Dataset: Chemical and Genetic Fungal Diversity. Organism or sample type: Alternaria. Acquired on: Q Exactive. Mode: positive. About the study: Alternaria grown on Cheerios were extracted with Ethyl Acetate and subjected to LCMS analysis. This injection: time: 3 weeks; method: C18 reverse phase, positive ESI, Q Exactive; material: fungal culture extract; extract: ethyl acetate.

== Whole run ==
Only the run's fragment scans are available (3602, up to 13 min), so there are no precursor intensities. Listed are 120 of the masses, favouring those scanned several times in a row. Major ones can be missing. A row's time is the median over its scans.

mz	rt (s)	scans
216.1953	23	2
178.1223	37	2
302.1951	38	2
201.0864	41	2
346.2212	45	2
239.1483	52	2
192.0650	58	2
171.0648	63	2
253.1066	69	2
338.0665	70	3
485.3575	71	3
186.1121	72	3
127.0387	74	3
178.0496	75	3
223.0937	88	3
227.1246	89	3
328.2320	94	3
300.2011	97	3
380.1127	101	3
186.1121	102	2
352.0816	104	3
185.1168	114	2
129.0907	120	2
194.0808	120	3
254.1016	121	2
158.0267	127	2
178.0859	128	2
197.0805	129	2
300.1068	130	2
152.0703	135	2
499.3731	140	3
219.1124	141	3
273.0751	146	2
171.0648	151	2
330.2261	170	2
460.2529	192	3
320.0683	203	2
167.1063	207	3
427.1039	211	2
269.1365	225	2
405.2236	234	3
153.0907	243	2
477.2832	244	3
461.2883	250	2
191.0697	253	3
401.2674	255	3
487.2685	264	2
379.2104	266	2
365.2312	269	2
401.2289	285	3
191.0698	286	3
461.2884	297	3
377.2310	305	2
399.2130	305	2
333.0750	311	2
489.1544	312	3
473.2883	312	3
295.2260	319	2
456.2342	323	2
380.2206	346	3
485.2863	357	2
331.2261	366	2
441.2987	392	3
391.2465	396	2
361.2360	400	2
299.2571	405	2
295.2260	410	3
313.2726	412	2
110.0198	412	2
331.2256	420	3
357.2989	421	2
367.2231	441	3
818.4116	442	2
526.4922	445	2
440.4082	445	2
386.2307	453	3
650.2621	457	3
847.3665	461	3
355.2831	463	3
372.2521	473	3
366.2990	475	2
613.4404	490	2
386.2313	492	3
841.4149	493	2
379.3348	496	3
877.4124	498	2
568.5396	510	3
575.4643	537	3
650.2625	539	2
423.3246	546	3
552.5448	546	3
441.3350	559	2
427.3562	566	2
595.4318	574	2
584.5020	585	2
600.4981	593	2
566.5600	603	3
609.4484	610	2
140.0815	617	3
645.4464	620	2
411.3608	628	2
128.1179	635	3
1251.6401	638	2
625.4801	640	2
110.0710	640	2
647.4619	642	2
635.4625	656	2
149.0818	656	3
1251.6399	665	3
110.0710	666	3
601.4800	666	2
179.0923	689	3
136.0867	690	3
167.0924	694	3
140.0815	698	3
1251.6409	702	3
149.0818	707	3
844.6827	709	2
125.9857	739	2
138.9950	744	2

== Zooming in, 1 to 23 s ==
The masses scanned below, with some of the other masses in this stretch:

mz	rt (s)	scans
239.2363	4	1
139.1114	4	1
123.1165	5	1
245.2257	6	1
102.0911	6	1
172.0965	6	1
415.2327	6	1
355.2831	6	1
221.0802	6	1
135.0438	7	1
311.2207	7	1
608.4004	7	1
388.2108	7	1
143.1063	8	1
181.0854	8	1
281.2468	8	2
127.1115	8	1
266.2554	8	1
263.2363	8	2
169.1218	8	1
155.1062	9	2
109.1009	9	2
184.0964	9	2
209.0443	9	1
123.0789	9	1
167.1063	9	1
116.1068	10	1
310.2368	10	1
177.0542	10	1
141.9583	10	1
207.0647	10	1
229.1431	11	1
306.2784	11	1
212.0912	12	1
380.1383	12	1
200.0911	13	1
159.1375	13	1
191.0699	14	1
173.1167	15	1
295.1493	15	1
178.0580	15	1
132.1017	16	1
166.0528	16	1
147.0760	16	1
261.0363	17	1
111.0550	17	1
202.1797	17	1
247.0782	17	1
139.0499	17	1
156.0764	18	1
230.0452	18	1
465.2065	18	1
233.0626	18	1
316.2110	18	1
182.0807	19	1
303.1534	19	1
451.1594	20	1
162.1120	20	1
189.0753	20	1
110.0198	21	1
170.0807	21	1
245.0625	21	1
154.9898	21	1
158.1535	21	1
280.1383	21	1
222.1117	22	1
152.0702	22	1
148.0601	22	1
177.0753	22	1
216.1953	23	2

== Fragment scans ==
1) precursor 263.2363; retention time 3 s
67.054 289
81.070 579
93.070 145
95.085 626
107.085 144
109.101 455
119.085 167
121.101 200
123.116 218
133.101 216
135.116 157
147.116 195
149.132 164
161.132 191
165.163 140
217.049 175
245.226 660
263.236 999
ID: Ion formula C18H31O+; adduct and structure open. Class: Fatty Acyls.
Fragment ions: 67.054 = C5H7+ | 81.070 = C6H9+ | 93.070 = C7H9+ | 95.085 = C7H11+ | 107.085 = C8H11+ | 109.101 = C8H13+ | 119.085 = C9H11+ | 123.116 = C9H15+ | 133.101 = C10H13+ | 135.116 = C10H15+ | 147.116 = C11H15+ | 149.132 = C11H17+ | 161.132 = C12H17+ | 165.163 = C12H21+ (C6H10O lost) | 245.226 = C18H29+ (H2O lost) | 263.236 = precursor

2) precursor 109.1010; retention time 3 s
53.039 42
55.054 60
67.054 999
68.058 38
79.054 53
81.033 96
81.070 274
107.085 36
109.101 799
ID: Ion formula C8H13+; adduct and structure open.
Fragment ions: 53.039 = C4H5+ (C4H8 lost) | 55.054 = C4H7+ (C4H6 lost) | 67.054 = C5H7+ (C3H6 lost) | 79.054 = C6H7+ (C2H6 lost) | 81.070 = C6H9+ (C2H4 lost) | 109.101 = precursor

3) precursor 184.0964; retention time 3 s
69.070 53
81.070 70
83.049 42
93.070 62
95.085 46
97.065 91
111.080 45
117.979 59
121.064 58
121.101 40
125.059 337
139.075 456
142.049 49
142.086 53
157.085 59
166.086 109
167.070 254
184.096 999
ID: Ion formula C9H14NO3+; adduct and structure open.
Fragment ions: 69.070 = C5H9+ | 81.070 = C6H9+ | 83.049 = C5H7O+ | 93.070 = C7H9+ (C2H5NO3 lost) | 95.085 = C7H11+ (C2H3NO3 lost) | 97.065 = C6H9O+ (C3H5NO2 lost) | 111.080 = C7H11O+ (C2H3NO2 lost) | 121.064 = C8H9O+ (CH5NO2 lost) | 125.059 = C7H9O2+ (C2H5NO lost) | 139.075 = C8H11O2+ (CH3NO lost) | 142.049 = C6H8NO3+ (C3H6 lost) | 142.086 = C7H12NO2+ (C2H2O lost) | 157.085 = C8H13O3+ (HCN lost) | 166.086 = C9H12NO2+ (H2O lost) | 167.070 = C9H11O3+ (NH3 lost) | 184.096 = precursor

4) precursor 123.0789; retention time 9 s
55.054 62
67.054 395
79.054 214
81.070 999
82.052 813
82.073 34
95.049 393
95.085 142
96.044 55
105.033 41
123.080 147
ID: Ion formula C8H11O+; adduct and structure open.
Fragment ions: 55.054 = C4H7+ (C4H4O lost) | 67.054 = C5H7+ (C3H4O lost) | 79.054 = C6H7+ (C2H4O lost) | 81.070 = C6H9+ (C2H2O lost) | 95.049 = C6H7O+ (C2H4 lost) | 95.085 = C7H11+ (CO lost) | 123.080 = precursor

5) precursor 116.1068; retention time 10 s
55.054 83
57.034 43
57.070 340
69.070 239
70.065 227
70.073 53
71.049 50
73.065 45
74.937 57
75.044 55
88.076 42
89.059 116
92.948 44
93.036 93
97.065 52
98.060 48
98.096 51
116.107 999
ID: Ion formula C6H14NO+; adduct and structure open.
Fragment ions: 55.054 = C4H7+ (C2H7NO lost) | 57.034 = C3H5O+ (C3H9N lost) | 57.070 = C4H9+ (C2H5NO lost) | 69.070 = C5H9+ (CH5NO lost) | 70.065 = C4H8N+ (C2H6O lost) | 71.049 = C4H7O+ (C2H7N lost) | 73.065 = C4H9O+ (C2H5N lost) | 88.076 = C4H10NO+ (C2H4 lost) | 98.096 = C6H12N+ (H2O lost) | 116.107 = precursor

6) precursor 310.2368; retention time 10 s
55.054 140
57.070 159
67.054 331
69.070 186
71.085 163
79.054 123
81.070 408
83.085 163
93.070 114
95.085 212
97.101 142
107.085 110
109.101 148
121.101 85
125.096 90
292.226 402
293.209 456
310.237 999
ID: Ion formula C18H32NO3+; adduct and structure open.
Fragment ions: 55.054 = C4H7+ | 57.070 = C4H9+ | 67.054 = C5H7+ | 69.070 = C5H9+ | 71.085 = C5H11+ | 79.054 = C6H7+ | 81.070 = C6H9+ | 83.085 = C6H11+ | 93.070 = C7H9+ | 95.085 = C7H11+ | 97.101 = C7H13+ | 107.085 = C8H11+ | 109.101 = C8H13+ | 125.096 = C8H13O+ | 292.226 = C18H30NO2+ (H2O lost) | 293.209 = C18H29O3+ (NH3 lost) | 310.237 = precursor

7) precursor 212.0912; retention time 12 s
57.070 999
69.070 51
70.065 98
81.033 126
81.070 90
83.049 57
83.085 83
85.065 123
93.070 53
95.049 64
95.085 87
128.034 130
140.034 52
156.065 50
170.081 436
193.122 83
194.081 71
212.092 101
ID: Ion formula C10H14NO4+; adduct and structure open.
Fragment ions: 57.070 = C4H9+ | 69.070 = C5H9+ | 70.065 = C4H8N+ | 81.033 = C5H5O+ | 81.070 = C6H9+ | 83.049 = C5H7O+ | 83.085 = C6H11+ | 85.065 = C5H9O+ | 93.070 = C7H9+ | 95.049 = C6H7O+ | 95.085 = C7H11+ | 128.034 = C5H6NO3+ (C5H8O lost) | 140.034 = C6H6NO3+ (C4H8O lost) | 156.065 = C7H10NO3+ (C3H4O lost) | 170.081 = C8H12NO3+ (C2H2O lost) | 194.081 = C10H12NO3+ (H2O lost) | 212.092 = precursor

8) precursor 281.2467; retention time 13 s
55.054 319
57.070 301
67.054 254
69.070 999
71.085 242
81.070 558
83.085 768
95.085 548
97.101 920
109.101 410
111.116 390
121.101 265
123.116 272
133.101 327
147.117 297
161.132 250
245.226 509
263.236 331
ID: Ion formula C18H33O2+; adduct and structure open. Class: Fatty Acyls.
Fragment ions: 55.054 = C4H7+ | 57.070 = C4H9+ | 67.054 = C5H7+ | 69.070 = C5H9+ | 71.085 = C5H11+ | 81.070 = C6H9+ | 83.085 = C6H11+ | 95.085 = C7H11+ | 97.101 = C7H13+ | 109.101 = C8H13+ | 111.116 = C8H15+ | 123.116 = C9H15+ | 133.101 = C10H13+ | 147.117 = C11H15+ | 245.226 = C18H29+ (2 H2O lost) | 263.236 = C18H31O+ (H2O lost)

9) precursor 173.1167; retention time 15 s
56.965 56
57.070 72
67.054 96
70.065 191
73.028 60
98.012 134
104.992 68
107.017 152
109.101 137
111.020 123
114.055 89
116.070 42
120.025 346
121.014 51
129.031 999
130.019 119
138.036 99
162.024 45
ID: Mass differences fit CH2O2 + H2O to 109.101. By mass alone: 114.055 C5H8NO2+, 109.101 C8H13+, 73.028 C3H5O2+, 67.054 C5H7+, 57.070 C4H9+. No formula scored well. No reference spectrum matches.

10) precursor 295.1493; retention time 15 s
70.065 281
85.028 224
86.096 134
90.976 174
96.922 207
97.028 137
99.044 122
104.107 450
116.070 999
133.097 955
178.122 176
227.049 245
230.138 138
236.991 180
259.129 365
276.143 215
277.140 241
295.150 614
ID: Likely formula C11H22N2O7 ([M+H]+, ion C11H23N2O7+).
Fragment ions: 70.065 = C4H8N+ | 85.028 = C4H5O2+ | 86.096 = C5H12N+ | 97.028 = C5H5O2+ | 99.044 = C5H7O2+ | 104.107 = C5H14NO+ | 116.070 = C5H10NO2+ | 133.097 = C5H13N2O2+ | 259.129 = C11H19N2O5+ (2 H2O lost) | 295.150 = precursor

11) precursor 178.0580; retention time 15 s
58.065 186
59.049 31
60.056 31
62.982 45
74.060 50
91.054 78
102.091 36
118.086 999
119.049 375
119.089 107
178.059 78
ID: Tentative composition C6H9N3NaO2+. Another ion of the same compound would help confirm this.

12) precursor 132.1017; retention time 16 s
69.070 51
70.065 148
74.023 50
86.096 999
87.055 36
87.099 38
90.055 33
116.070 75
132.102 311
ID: Tentatively Leucine, CC(C)CC(N)C(=O)O or a related isomer (C6H13NO2, [M+H]+). Class: Carboxylic acids and derivatives.
Fragment ions: 69.070 = C5H9+ (CH5NO2 lost) | 70.065 = C4H8N+ (C2H6O2 lost) | 74.023 = C2H4NO2+ (C4H10 lost) | 86.096 = C5H12N+ (CH2O2 lost) | 116.070 = C5H10NO2+ (CH4 lost) | 132.102 = precursor

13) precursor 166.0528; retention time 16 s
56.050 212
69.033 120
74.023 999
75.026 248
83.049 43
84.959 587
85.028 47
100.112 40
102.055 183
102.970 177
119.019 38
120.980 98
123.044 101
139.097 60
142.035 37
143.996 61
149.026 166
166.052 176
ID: Likely Methionine sulfoxide, C[S+]([O-])CCC(N)C(=O)O (C5H11NO3S, [M+H]+). Class: Carboxylic acids and derivatives.
Fragment ions: 56.050 = C3H6N+ | 69.033 = C4H5O+ | 74.023 = C2H4NO2+ (C3H8OS lost) | 83.049 = C5H7O+ | 85.028 = C4H5O2+ | 102.055 = C4H8NO2+ (*CCC(N)C(=O)O) | 149.026 = C5H9O3S+ (NH3 lost) | 166.052 = precursor
Possible structures for C5H11NO3S [M+H]+ (probability): 79% Methionine sulfoxide, C[S+]([O-])CCC(N)C(=O)O | 21% not listed

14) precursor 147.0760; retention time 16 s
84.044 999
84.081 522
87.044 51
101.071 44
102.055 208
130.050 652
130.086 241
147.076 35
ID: Neutral formula C5H10N2O3 ([M+H]+); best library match Glutamine, SMILES C(CC(N)C(=O)O)C(=N)O. (Organic acids and derivatives > Carboxylic acids and derivatives).
Fragment ions: 84.044 = C4H6NO+ (CH5NO2 lost) | 101.071 = C4H9N2O+ (CH2O2 lost) | 102.055 = C4H8NO2+ (CH3NO lost) | 130.050 = C5H8NO3+ (NH3 lost) | 147.076 = precursor

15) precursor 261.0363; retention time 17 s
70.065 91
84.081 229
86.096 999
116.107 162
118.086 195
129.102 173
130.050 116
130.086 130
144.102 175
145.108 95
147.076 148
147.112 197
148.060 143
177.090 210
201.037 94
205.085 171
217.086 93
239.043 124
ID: By mass alone: 130.050 C5H8NO3+, 84.081 C5H10N+, 70.065 C4H8N+. Commonly read as 84.081 (lysine or pipecolate immonium), though other structures fit. No formula scored well. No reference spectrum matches.

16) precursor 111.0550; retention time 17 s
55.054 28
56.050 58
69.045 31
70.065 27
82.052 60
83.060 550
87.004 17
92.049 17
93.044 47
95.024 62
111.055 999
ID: Tentatively Imidazole-4-acetaldehyde, O=CCc1c[nH]cn1 (C5H6N2O, [M+H]+). Class: Azoles.
Fragment ions: 55.054 = C4H7+ (CN2O lost) | 56.050 = C3H6N+ (C2HNO lost) | 69.045 = C3H5N2+ (C2H2O lost) | 83.060 = C4H7N2+ (CO lost) | 93.044 = C5H5N2+ (H2O lost) | 95.024 = C4H3N2O+ (CH4 lost) | 111.055 = precursor
Possible structures for C5H6N2O [M+H]+ (probability): 69% Imidazole-4-acetaldehyde, O=CCc1c[nH]cn1 | 31% not listed

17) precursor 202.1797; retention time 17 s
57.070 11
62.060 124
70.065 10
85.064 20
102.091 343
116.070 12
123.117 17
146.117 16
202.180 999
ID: Likely 4-Hydroxy-1-(2-hydroxyethyl)-2,2,6,6-tetramethylpiperidine, CC1(C)CC(O)CC(C)(C)N1CCO (C11H23NO2, [M+H]+). Class: Piperidines.
Fragment ions: 62.060 = C2H8NO+ | 85.064 = C5H9O+ | 102.091 = C5H12NO+ | 123.117 = C9H15+ | 146.117 = C7H16NO2+ (C4H8 lost) | 202.180 = precursor
Possible structures for C11H23NO2 [M+H]+ (probability): 78% 4-Hydroxy-1-(2-hydroxyethyl)-2,2,6,6-tetramethylpiperidine, CC1(C)CC(O)CC(C)(C)N1CCO | 4% 1-(2-hydroxyethyl)-2,2,5,6-tetramethylpiperidin-4-ol, CC1C(O)CC(C)(C)N(CCO)C1C | 4% 1-(2-hydroxyethyl)-2,2,5,5-tetramethylpiperidin-4-ol, CC1(C)CN(CCO)C(C)(C)CC1O | 14% not listed

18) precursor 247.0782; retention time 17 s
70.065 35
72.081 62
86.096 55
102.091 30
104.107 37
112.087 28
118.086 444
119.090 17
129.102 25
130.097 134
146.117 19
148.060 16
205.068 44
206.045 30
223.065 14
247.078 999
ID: By mass alone: 112.087 C5H10N3+, 72.081 C4H10N+, 70.065 C4H8N+. No formula scored well. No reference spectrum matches.

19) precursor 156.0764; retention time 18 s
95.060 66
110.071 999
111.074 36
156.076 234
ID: Best structure, with high confidence: histidine, NC(Cc1c[nH]cn1)C(=O)O (C6H9N3O2, [M+H]+). Class: Carboxylic acids and derivatives.
Fragment ions: 95.060 = C5H7N2+ (CH3NO2 lost) | 110.071 = C5H8N3+ histidine immonium | 156.076 = precursor
Possible structures for C6H9N3O2 [M+H]+ (probability): 91% histidine, NC(Cc1c[nH]cn1)C(=O)O | 9% not listed

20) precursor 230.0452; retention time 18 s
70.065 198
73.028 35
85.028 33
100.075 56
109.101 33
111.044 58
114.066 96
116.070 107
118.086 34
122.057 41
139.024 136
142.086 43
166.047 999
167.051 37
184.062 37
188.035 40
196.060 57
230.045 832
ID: Likely formula C7H13NO4S ([M+Na]+, ion C7H13NNaO4S+). Class: Carboxylic acids and derivatives.
Fragment ions: 70.065 = C4H8N+ | 100.075 = C5H10NO+ | 111.044 = C6H7O2+ | 116.070 = C5H10NO2+ | 122.057 = C5H9NNaO+ | 142.086 = C7H12NO2+ (HNaO2S lost) | 166.047 = C6H9NNaO3+ (CH4OS lost) | 188.035 = C5H11NNaO3S+ (C2H2O lost) | 230.045 = precursor
Possible structures for C7H13NO4S [M+Na]+ (probability): 29% N-Acetylmethionine sulfoxide, CC(=O)NC(CCS(C)=O)C(=O)O | 71% not listed

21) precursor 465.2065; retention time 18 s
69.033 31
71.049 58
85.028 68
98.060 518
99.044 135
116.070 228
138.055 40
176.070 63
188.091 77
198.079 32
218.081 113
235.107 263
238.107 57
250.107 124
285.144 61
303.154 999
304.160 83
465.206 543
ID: Tentatively COC1=C(NC(CCC(N)=O)COC2OC(CO)C(O)C(O)C2O)CC(O)(CO)CC1=O or a related isomer (C19H32N2O11, [M+H]+).
Fragment ions: 71.049 = C4H7O+ | 85.028 = C4H5O2+ | 98.060 = C5H8NO+ | 99.044 = C5H7O2+ | 116.070 = C5H10NO2+ | 138.055 = C7H8NO2+ | 176.070 = C10H10NO2+ | 188.091 = C8H14NO4+ | 218.081 = C12H12NO3+ | 235.107 = C12H15N2O3+ | 238.107 = C12H16NO4+ | 250.107 = C13H16NO4+ | 285.144 = C13H21N2O5+ | 303.154 = C13H23N2O6+ | 465.206 = precursor
Possible structures for C19H32N2O11 [M+H]+ (probability): 26% COC1=C(NC(CCC(N)=O)COC2OC(CO)C(O)C(O)C2O)CC(O)(CO)CC1=O | 13% COC1=C(NC(CCC(N)=O)COC2C(CO)OC(O)C(O)C2O)CC(O)(CO)CC1=O | 61% not listed

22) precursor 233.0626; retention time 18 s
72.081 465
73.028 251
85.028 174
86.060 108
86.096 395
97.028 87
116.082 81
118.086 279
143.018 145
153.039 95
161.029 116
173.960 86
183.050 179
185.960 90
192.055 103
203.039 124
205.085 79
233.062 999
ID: By mass alone: 97.028 C5H5O2+, 86.060 C4H8NO+, 73.028 C3H5O2+. No formula scored well. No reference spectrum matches.

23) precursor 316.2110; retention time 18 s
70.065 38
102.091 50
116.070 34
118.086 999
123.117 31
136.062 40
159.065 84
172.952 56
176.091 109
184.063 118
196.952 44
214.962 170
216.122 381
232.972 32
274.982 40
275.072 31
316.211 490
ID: Likely formula C16H29NO5 ([M+H]+, ion C16H30NO5+).
Fragment ions: 102.091 = C5H12NO+ | 118.086 = C5H12NO2+ | 159.065 = C7H11O4+ | 176.091 = C7H14NO4+ | 216.122 = C10H18NO4+ | 316.211 = precursor
Possible structures for C16H29NO5 [M+H]+ (probability): 9% C=C(CC(=O)OC)OOCCN1C(C)(C)CC(O)CC1(C)C | 7% COC(=O)CCC(=O)OCCN1C(C)(C)CC(O)CC1(C)C | 5% CC1(C)CC(O)CC(C)(C)N1CCOC(=O)CCCC(=O)O (in silico) | 79% not listed

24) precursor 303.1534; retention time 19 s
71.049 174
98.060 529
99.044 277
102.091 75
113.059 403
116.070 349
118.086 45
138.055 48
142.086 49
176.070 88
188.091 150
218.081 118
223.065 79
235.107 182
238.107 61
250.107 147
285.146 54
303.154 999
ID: Tentatively Mycosporine glutaminol, COC1=C(NC(CO)CCC(N)=O)CC(O)(CO)CC1=O (C13H22N2O6, [M+H]+). Class: Carboxylic acids and derivatives.
Fragment ions: 71.049 = C4H7O+ | 98.060 = C5H8NO+ | 99.044 = C5H7O2+ | 102.091 = C5H12NO+ | 113.059 = C6H9O2+ | 116.070 = C5H10NO2+ | 118.086 = C5H12NO2+ | 138.055 = C7H8NO2+ | 142.086 = C7H12NO2+ | 176.070 = C10H10NO2+ | 188.091 = C8H14NO4+ | 218.081 = C12H12NO3+ | 235.107 = C12H15N2O3+ | 238.107 = C12H16NO4+ | 250.107 = C13H16NO4+ (2 H2O + NH3 lost) | 303.154 = precursor
Possible structures for C13H22N2O6 [M+H]+ (probability): 61% Mycosporine glutaminol, COC1=C(NC(CO)CCC(N)=O)CC(O)(CO)CC1=O | 7% Mycosporine-ornithine, COC1=C(NCCCC(N)C(=O)O)CC(O)(CO)CC1=O | 32% not listed

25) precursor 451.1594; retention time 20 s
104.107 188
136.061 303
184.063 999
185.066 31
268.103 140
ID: By mass alone: 136.061 C5H6N5+, 104.107 C5H14NO+. Commonly read as 136.061 (protonated adenine), 104.107 (choline), though other structures fit. No formula scored well. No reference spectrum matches.

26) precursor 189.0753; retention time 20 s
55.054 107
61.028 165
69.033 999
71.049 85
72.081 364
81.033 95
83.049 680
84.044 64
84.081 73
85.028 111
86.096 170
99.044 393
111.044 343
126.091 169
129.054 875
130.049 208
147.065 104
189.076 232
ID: Mass differences fit C2H2O to 147.065, C2H4O2 to 129.054. By mass alone: 147.065 C6H11O4+, 130.049 C5H8NO3+, 129.054 C6H9O3+, 126.091 C7H12NO+, 111.044 C6H7O2+, 99.044 C5H7O2+, 85.028 C4H5O2+, 84.081 C5H10N+, 84.044 C4H6NO+, 83.049 C5H7O+, 81.033 C5H5O+, 71.049 C4H7O+, 69.033 C4H5O+, 61.028 C2H5O2+, 55.054 C4H7+. No formula scored well. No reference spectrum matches.

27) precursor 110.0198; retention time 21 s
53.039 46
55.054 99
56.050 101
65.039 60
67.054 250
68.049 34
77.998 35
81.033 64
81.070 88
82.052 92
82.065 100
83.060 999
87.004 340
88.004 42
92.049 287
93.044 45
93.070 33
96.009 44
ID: By mass alone: 65.039 C5H5+. No formula scored well. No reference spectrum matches.

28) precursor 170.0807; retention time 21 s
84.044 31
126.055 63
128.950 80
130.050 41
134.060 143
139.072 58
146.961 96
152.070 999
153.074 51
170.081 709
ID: Likely formula C8H11NO3 ([M+H]+, ion C8H12NO3+).
Fragment ions: 126.055 = C6H8NO2+ (C2H4O lost) | 130.050 = C5H8NO3+ (C3H4 lost) | 134.060 = C8H8NO+ (2 H2O lost) | 152.070 = C8H10NO2+ (H2O lost) | 170.081 = precursor
Possible structures for C8H11NO3 [M+H]+ (probability): 17% Norepinephrine, NCC(O)c1ccc(O)c(O)c1 | 9% pyridoxine, Cc1ncc(CO)c(CO)c1O | 74% not listed

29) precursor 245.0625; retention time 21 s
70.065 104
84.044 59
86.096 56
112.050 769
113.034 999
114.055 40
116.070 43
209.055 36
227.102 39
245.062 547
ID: By mass alone: 113.034 C4H5N2O2+, 112.050 C4H6N3O+, 84.044 C4H6NO+, 70.065 C4H8N+. Formula candidates: C6H9N6O5+ 0.14. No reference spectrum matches.

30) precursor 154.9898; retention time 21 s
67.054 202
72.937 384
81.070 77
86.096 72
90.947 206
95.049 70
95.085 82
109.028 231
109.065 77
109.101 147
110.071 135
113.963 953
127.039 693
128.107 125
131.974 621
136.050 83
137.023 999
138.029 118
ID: Reads as iron adduct ion (FeC4H7N2O+).

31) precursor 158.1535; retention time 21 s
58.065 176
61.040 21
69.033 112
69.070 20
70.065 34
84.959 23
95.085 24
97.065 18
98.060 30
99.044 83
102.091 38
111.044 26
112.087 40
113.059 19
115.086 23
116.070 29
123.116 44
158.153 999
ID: Ion formula C9H20NO+; adduct and structure open.
Fragment ions: 58.065 = C3H8N+ | 69.033 = C4H5O+ | 69.070 = C5H9+ (C4H11NO lost) | 70.065 = C4H8N+ (C5H12O lost) | 95.085 = C7H11+ | 102.091 = C5H12NO+ (C4H8 lost) | 123.116 = C9H15+ (H2O + NH3 lost) | 158.153 = precursor

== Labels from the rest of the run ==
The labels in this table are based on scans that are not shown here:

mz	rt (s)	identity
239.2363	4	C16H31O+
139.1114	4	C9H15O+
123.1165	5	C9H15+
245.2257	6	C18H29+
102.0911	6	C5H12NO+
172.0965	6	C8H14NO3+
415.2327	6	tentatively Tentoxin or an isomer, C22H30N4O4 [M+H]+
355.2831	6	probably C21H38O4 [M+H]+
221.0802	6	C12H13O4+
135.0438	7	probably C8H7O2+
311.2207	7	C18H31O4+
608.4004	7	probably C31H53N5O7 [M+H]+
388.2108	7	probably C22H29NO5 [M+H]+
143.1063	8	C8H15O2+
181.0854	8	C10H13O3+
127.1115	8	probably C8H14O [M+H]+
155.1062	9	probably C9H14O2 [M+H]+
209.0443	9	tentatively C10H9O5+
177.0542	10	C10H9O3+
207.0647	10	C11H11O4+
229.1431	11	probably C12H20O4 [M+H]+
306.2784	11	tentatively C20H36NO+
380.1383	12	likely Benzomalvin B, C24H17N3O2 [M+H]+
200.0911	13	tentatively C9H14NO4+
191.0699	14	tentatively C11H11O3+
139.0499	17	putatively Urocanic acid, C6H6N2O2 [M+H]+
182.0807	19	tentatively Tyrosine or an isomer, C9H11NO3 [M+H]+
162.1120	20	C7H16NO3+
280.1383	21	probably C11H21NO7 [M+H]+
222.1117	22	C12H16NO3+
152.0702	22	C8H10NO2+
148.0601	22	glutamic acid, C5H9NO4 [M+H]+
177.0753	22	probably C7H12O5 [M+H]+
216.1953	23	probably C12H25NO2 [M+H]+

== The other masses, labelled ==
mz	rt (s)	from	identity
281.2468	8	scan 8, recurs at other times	C18H33O2+ (perhaps background, or a peak's tail)
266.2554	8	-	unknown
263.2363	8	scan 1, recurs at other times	C18H31O+ (perhaps background, or a peak's tail)
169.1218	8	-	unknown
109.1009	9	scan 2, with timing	probably [M+H-H2O]+ of the molecule that gives 127.1115 (C8H14O)
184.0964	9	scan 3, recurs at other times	C9H14NO3+ (perhaps background, or a peak's tail)
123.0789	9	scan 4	C8H11O+
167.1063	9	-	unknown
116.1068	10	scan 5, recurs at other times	C6H14NO+ (perhaps background, or a peak's tail)
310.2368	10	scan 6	C18H32NO3+
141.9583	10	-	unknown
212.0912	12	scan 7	C10H14NO4+
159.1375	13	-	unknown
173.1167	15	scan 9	unknown
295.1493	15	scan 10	probably C11H22N2O7 [M+H]+
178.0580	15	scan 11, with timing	probably [M+Na]+ of the molecule that gives 156.0764 (histidine)
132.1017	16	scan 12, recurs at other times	tentatively Leucine or an isomer, C6H13NO2 [M+H]+ (perhaps background, or a peak's tail)
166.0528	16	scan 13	likely Methionine sulfoxide, C5H11NO3S [M+H]+
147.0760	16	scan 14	putatively Glutamine, C5H10N2O3 [M+H]+
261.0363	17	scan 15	unknown
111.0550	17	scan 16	tentatively Imidazole-4-acetaldehyde, C5H6N2O [M+H]+
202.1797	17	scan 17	likely 4-Hydroxy-1-(2-hydroxyethyl)-2,2,6,6-tetramethylpiperidine, C11H23NO2 [M+H]+, usually a lab contaminant
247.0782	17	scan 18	unknown
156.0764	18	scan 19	histidine, C6H9N3O2 [M+H]+
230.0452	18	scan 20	probably C7H13NO4S [M+Na]+
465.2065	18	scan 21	tentatively COC1=C(NC(CCC(N)=O)COC2OC(CO)C(O)C(O)C2O)CC(O)(CO)CC1=O or an isomer, C19H32N2O11 [M+H]+
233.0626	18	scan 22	unknown
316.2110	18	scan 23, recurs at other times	probably C16H29NO5 [M+H]+ (perhaps background, or a peak's tail)
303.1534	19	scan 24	tentatively Mycosporine glutaminol, C13H22N2O6 [M+H]+
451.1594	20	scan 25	unknown
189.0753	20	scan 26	unknown
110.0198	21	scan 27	unknown
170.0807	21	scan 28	probably C8H11NO3 [M+H]+
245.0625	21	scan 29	unknown
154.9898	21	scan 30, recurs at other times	probably an iron adduct ion (perhaps background, or a peak's tail)
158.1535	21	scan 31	C9H20NO+

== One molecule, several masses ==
- At 8 s, 2 masses probably come from one molecule, C8H14O: 127.1115 [M+H]+ and 109.1009 [M+H-H2O]+.
- At 18 s, 2 masses probably come from one molecule, histidine (C6H9N3O2): 156.0764 [M+H]+ and 178.0580 [M+Na]+.